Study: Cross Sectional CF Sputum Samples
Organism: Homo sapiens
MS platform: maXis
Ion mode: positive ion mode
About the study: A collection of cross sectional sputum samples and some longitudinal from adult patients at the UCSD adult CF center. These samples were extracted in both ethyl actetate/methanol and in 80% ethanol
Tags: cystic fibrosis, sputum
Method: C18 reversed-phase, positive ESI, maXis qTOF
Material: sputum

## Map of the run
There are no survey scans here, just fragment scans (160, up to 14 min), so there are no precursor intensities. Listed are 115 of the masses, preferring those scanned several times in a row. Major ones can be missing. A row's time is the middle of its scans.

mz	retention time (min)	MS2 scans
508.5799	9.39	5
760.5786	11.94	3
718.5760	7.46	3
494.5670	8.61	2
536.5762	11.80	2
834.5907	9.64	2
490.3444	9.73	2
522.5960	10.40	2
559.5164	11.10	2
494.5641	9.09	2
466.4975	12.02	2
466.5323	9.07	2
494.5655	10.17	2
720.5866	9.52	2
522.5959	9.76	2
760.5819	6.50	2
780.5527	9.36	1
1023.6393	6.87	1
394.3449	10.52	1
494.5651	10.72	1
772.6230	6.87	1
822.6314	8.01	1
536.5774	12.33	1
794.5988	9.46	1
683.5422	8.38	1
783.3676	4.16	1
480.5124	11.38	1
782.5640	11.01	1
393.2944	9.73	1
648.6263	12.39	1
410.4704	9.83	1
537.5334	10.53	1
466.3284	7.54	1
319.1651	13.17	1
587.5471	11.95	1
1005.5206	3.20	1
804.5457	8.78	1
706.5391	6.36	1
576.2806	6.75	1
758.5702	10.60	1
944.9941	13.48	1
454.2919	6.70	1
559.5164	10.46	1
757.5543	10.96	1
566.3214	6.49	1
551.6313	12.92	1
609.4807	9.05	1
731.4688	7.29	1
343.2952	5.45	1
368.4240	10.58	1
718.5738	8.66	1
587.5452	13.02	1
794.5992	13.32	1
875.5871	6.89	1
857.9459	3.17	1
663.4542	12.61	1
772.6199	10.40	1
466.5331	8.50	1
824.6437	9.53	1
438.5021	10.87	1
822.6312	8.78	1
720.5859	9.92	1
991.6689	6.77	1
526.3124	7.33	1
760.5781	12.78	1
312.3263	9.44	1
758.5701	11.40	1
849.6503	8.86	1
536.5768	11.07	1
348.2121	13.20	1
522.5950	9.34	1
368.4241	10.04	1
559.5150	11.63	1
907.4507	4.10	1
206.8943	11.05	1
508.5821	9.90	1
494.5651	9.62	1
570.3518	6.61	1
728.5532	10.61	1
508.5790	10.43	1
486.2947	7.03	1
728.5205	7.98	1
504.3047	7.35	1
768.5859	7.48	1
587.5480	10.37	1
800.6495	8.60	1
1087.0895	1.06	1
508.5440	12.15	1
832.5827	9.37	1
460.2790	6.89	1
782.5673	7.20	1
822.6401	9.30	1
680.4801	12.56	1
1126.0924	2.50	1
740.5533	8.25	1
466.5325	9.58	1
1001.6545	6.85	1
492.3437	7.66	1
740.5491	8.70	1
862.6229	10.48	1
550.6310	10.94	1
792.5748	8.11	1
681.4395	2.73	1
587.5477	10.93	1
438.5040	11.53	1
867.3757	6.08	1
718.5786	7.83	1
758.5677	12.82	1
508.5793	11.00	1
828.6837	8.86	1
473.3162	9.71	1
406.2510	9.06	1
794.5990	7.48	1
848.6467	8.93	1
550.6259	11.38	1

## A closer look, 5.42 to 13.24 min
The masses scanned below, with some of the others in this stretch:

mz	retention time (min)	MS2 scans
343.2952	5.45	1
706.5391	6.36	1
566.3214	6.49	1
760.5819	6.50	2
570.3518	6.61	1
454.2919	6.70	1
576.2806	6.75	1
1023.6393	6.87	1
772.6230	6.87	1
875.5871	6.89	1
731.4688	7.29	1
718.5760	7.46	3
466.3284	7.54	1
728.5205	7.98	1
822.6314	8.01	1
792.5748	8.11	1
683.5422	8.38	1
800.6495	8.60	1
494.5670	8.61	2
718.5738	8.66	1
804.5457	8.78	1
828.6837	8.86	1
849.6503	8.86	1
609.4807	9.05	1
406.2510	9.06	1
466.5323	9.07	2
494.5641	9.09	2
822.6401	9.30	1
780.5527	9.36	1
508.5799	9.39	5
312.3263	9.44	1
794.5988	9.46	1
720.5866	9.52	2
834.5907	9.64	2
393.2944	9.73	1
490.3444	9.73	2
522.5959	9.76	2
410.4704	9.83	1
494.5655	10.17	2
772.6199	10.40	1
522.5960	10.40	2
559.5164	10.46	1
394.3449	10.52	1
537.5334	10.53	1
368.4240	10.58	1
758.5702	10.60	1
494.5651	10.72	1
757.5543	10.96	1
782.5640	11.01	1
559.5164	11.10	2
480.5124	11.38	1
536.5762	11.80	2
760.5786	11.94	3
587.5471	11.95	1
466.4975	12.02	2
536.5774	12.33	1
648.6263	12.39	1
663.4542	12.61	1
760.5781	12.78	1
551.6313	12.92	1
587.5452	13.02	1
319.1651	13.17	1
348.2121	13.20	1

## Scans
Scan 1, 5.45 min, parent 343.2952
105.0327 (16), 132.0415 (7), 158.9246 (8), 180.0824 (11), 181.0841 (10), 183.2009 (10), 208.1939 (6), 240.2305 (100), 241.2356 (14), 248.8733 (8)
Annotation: Composition C19H39N2O3+; not identified further. Confidence 0.91.
Annotated peaks:
  105.0327 C7H5O+
  240.2305 C15H30NO+

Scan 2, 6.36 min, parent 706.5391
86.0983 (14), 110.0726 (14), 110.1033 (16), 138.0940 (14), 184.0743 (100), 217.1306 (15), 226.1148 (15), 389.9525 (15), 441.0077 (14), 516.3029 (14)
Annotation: PC 30:0, C38H76NO8P, [M+H]+; phosphatidylcholine by its class-specific fragments. Sum composition; the individual chains are not resolved.

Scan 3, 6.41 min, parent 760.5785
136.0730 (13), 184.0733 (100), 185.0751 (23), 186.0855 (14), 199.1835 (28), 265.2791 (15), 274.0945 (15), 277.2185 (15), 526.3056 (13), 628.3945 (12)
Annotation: Composition C42H83NO8P+; not identified further. This scan alone may not settle the call.

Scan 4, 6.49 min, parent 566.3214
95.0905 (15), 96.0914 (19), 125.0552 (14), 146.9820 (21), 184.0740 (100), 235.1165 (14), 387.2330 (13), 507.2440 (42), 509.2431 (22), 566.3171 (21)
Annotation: Best ion formula, uncertain: C28H50NNaO7P+.

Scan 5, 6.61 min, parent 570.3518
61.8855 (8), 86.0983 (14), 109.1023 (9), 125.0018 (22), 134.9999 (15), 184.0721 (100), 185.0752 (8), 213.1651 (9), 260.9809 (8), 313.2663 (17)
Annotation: A weak lead: LPC 22:5, C30H52NO7P, [M+H]+. Confidence 0.57.
Annotated peaks:
  109.1023 C8H13+
  213.1651 C16H21+

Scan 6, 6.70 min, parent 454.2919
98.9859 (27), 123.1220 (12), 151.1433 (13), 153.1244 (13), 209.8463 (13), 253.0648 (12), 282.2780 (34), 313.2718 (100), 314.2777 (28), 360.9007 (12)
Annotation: Level 3: LPE 16:0 | C21H44NO7P | [M+H]+.
Annotated peaks:
  282.2780 C18H36NO+
  313.2718 C19H37O3+

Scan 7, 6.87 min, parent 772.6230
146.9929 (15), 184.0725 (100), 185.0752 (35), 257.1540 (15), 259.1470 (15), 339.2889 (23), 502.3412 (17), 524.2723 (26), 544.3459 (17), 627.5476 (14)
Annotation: Lipid: PC O-36:2 (C44H86NO7P, [M+H]+).
Annotated peaks:
  257.1540 C17H21O2+
  339.2889 C21H39O3+
  627.5476 C38H76O4P+

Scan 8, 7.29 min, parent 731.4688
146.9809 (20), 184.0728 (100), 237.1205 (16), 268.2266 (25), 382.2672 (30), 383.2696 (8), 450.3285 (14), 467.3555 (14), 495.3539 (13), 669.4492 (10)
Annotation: Formula: undetermined. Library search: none.

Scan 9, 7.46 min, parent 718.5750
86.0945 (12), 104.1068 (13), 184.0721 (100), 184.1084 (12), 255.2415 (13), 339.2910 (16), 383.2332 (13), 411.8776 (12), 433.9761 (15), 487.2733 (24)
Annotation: ether phosphatidylcholine; PC O-32:1; C40H80NO7P; [M+H]+. Sum composition; the individual chains are not resolved.
Annotated peaks:
  104.1068 C5H14NO+
  184.1084 C6H19NO3P+
  339.2910 C21H39O3+
  383.2332 C21H36O4P+

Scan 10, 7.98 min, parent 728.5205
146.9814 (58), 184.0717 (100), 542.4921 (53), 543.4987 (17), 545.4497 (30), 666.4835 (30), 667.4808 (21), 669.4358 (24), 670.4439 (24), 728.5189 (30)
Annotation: Likely formula C40H74NO8P ([M+H]+, ion C40H75NO8P+). Confidence 0.82.
Annotated peaks:
  542.4921 C36H64NO2+
  543.4987 C33H67O5+
  666.4835 C38H69NO6P+
  670.4439 C36H65NO8P+
  728.5189 precursor

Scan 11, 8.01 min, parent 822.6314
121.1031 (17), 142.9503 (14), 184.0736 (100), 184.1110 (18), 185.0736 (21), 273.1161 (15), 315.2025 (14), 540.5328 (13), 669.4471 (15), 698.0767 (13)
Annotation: [M+H]+ of PC O-40:5, C48H88NO7P (rule-based lipid annotation).
Annotated peaks:
  184.1110 C13H14N+
  273.1161 C19H15NO+•
  540.5328 C34H70NO3+

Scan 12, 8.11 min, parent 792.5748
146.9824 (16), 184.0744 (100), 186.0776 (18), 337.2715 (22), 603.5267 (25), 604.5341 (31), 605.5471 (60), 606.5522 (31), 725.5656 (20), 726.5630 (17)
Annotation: A weak lead: PC 34:1;O2, C42H82NO10P, [M+H]+. Confidence 0.52.
Annotated peaks:
  337.2715 C21H37O3+
  605.5471 C39H73O4+
  725.5656 C39H82O9P+
  726.5630 C38H81NO9P+

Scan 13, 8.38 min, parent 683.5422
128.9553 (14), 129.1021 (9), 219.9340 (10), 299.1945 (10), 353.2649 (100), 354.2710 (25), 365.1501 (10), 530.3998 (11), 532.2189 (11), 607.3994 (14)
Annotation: Composition C38H76NaO8+; not identified further. This scan alone may not settle the call. Confidence 0.93.
Annotated peaks:
  353.2649 C19H38NaO4+

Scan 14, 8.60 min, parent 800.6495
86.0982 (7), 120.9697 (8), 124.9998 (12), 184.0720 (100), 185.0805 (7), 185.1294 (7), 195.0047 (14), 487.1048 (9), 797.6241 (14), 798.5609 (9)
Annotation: [M+H]+ of PC O-38:2, C46H90NO7P (rule-based lipid annotation). Sum composition; the individual chains are not resolved.
Annotated peaks:
  124.9998 C2H6O4P+
  185.0805 C9H13O4+
  195.0047 C5H8O6P+

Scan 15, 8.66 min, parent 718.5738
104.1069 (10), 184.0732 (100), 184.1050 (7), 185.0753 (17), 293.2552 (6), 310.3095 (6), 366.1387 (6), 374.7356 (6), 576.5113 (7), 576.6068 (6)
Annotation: Likely formula C40H80NO7P ([M+H]+, ion C40H81NO7P+). Confidence 0.95. Likely class: Glycerophospholipids.
Annotated peaks:
  104.1069 C5H14NO+
  310.3095 C20H40NO+
  576.5113 C33H71NO4P+
  576.6068 C39H78NO+

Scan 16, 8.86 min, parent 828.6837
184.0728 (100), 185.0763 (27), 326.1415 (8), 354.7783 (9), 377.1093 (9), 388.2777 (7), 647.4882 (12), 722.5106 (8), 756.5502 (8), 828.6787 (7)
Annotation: Lipid: PC O-40:2 (C48H94NO7P, [M+H]+).

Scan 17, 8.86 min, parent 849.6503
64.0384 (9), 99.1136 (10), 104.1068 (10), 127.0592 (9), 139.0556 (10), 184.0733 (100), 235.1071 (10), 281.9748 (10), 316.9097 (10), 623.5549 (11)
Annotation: A weak lead: SM 44:6;O3, C49H89N2O7P, [M+H]+. Confidence 0.57.
Annotated peaks:
  64.0384 CH6NO2+
  104.1068 C5H14NO+
  235.1071 C12H15N2O3+

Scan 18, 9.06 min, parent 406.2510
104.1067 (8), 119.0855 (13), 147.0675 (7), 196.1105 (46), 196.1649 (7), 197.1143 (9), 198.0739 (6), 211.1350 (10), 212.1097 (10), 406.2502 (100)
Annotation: Best ion formula, uncertain: C30H32N+. This scan alone may not settle the call.

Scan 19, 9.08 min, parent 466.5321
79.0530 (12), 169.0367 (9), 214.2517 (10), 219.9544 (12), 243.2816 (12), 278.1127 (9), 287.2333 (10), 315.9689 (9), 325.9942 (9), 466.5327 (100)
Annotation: Best ion formula, uncertain: C32H68N+. This scan alone may not settle the call.

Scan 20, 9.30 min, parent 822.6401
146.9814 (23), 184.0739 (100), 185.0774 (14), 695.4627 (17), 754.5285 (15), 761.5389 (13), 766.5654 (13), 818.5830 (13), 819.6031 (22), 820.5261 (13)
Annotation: Composition C48H89NO7P+; not identified further. This scan alone may not settle the call. Much of the strong signal is not assigned to this ion.

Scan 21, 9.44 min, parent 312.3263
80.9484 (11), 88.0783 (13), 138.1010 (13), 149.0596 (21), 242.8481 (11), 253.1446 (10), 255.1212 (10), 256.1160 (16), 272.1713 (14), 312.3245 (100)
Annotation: Best ion formula, uncertain: C20H42NO+. This spectrum alone may not be enough to confirm it.

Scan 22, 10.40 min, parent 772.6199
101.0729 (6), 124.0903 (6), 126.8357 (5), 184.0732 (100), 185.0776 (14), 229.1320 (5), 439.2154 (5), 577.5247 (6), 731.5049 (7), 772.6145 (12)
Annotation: ether phosphatidylcholine; PC O-36:2; C44H86NO7P; [M+H]+.

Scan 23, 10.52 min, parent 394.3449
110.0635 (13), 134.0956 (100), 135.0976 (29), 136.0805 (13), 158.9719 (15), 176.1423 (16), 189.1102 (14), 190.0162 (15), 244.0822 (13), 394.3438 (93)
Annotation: Best ion formula, uncertain: C28H44N+. This spectrum alone may not be enough to confirm it.

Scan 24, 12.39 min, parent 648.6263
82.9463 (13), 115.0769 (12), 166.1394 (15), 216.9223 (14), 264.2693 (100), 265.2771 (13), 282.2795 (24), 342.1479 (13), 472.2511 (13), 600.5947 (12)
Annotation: Lipid: Cer 18:1;O2/24:1 (C42H81NO3, [M+H]+).
Annotated peaks:
  264.2693 C18H34N+
  282.2795 C18H36NO+

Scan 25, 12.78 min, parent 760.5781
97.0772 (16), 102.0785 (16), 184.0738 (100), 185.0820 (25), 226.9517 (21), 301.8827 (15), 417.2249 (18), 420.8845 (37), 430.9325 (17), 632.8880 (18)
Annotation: Best ion formula, uncertain: C42H83NO8P+. This scan alone may not settle the call. Much of the strong signal is not assigned to this ion.

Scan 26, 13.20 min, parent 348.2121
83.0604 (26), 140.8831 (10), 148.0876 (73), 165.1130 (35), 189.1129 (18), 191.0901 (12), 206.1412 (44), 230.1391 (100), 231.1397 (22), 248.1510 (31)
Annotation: Fragments with one fitting formula: 83.0604 C4H7N2+. Candidate ion formulas, none certain: C15H30N3O6+ 0.15. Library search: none.

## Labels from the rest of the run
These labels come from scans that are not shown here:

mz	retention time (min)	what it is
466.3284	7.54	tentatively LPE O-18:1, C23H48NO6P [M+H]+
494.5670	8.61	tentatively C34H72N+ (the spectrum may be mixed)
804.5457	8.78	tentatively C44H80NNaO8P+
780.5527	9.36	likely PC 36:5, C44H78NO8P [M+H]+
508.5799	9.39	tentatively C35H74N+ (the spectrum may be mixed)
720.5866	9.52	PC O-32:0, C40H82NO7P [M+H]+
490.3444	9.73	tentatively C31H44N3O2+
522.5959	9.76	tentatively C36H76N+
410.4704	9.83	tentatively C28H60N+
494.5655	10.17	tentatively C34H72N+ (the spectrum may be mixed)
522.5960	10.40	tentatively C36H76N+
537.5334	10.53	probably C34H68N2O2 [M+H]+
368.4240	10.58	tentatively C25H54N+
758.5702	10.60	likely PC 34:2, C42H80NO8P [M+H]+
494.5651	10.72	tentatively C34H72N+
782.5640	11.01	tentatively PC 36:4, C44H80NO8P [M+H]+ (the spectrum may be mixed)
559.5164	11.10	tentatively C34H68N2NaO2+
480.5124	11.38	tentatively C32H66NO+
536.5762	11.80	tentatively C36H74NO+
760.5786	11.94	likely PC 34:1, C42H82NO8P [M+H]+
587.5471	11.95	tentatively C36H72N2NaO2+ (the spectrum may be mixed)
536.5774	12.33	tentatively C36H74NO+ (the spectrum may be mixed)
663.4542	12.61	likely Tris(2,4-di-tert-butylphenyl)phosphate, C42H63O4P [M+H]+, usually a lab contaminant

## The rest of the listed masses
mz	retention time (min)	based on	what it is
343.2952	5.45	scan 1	C19H39N2O3+
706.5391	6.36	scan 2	PC 30:0, C38H76NO8P [M+H]+
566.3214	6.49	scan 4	tentatively C28H50NNaO7P+
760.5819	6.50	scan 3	probably C42H83NO8P+
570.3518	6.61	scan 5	tentatively LPC 22:5, C30H52NO7P [M+H]+
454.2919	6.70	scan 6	LPE 16:0, C21H44NO7P [M+H]+
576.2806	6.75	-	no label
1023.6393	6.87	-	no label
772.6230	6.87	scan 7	PC O-36:2, C44H86NO7P [M+H]+
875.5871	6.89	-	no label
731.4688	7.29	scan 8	no label
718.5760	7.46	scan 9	PC O-32:1, C40H80NO7P [M+H]+
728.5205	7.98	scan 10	probably C40H74NO8P [M+H]+
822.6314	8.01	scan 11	PC O-40:5, C48H88NO7P [M+H]+
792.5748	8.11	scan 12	tentatively PC 34:1;O2, C42H82NO10P [M+H]+
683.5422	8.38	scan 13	probably C38H76NaO8+
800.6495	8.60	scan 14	PC O-38:2, C46H90NO7P [M+H]+
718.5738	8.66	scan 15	probably C40H80NO7P [M+H]+
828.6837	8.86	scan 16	PC O-40:2, C48H94NO7P [M+H]+
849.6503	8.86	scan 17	tentatively SM 44:6;O3, C49H89N2O7P [M+H]+
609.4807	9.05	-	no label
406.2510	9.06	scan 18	tentatively C30H32N+
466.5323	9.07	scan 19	tentatively C32H68N+
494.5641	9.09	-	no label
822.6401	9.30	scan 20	probably C48H89NO7P+ (the spectrum may be mixed)
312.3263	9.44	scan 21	tentatively C20H42NO+
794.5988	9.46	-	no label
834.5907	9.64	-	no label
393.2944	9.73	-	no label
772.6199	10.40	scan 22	PC O-36:2, C44H86NO7P [M+H]+
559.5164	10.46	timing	probably [M+Na]+ of the molecule that gives 537.5334 (C34H68N2O2)
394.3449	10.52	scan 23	tentatively C28H44N+
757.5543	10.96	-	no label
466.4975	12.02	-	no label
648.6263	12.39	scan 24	Cer 18:1;O2/24:1, C42H81NO3 [M+H]+
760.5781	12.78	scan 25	tentatively C42H83NO8P+ (the spectrum may be mixed)
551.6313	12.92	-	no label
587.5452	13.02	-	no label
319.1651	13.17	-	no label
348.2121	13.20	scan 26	no label

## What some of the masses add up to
- At 10.53 min, 2 masses probably come from one molecule, C34H68N2O2: 537.5334 [M+H]+ and 559.5164 [M+Na]+.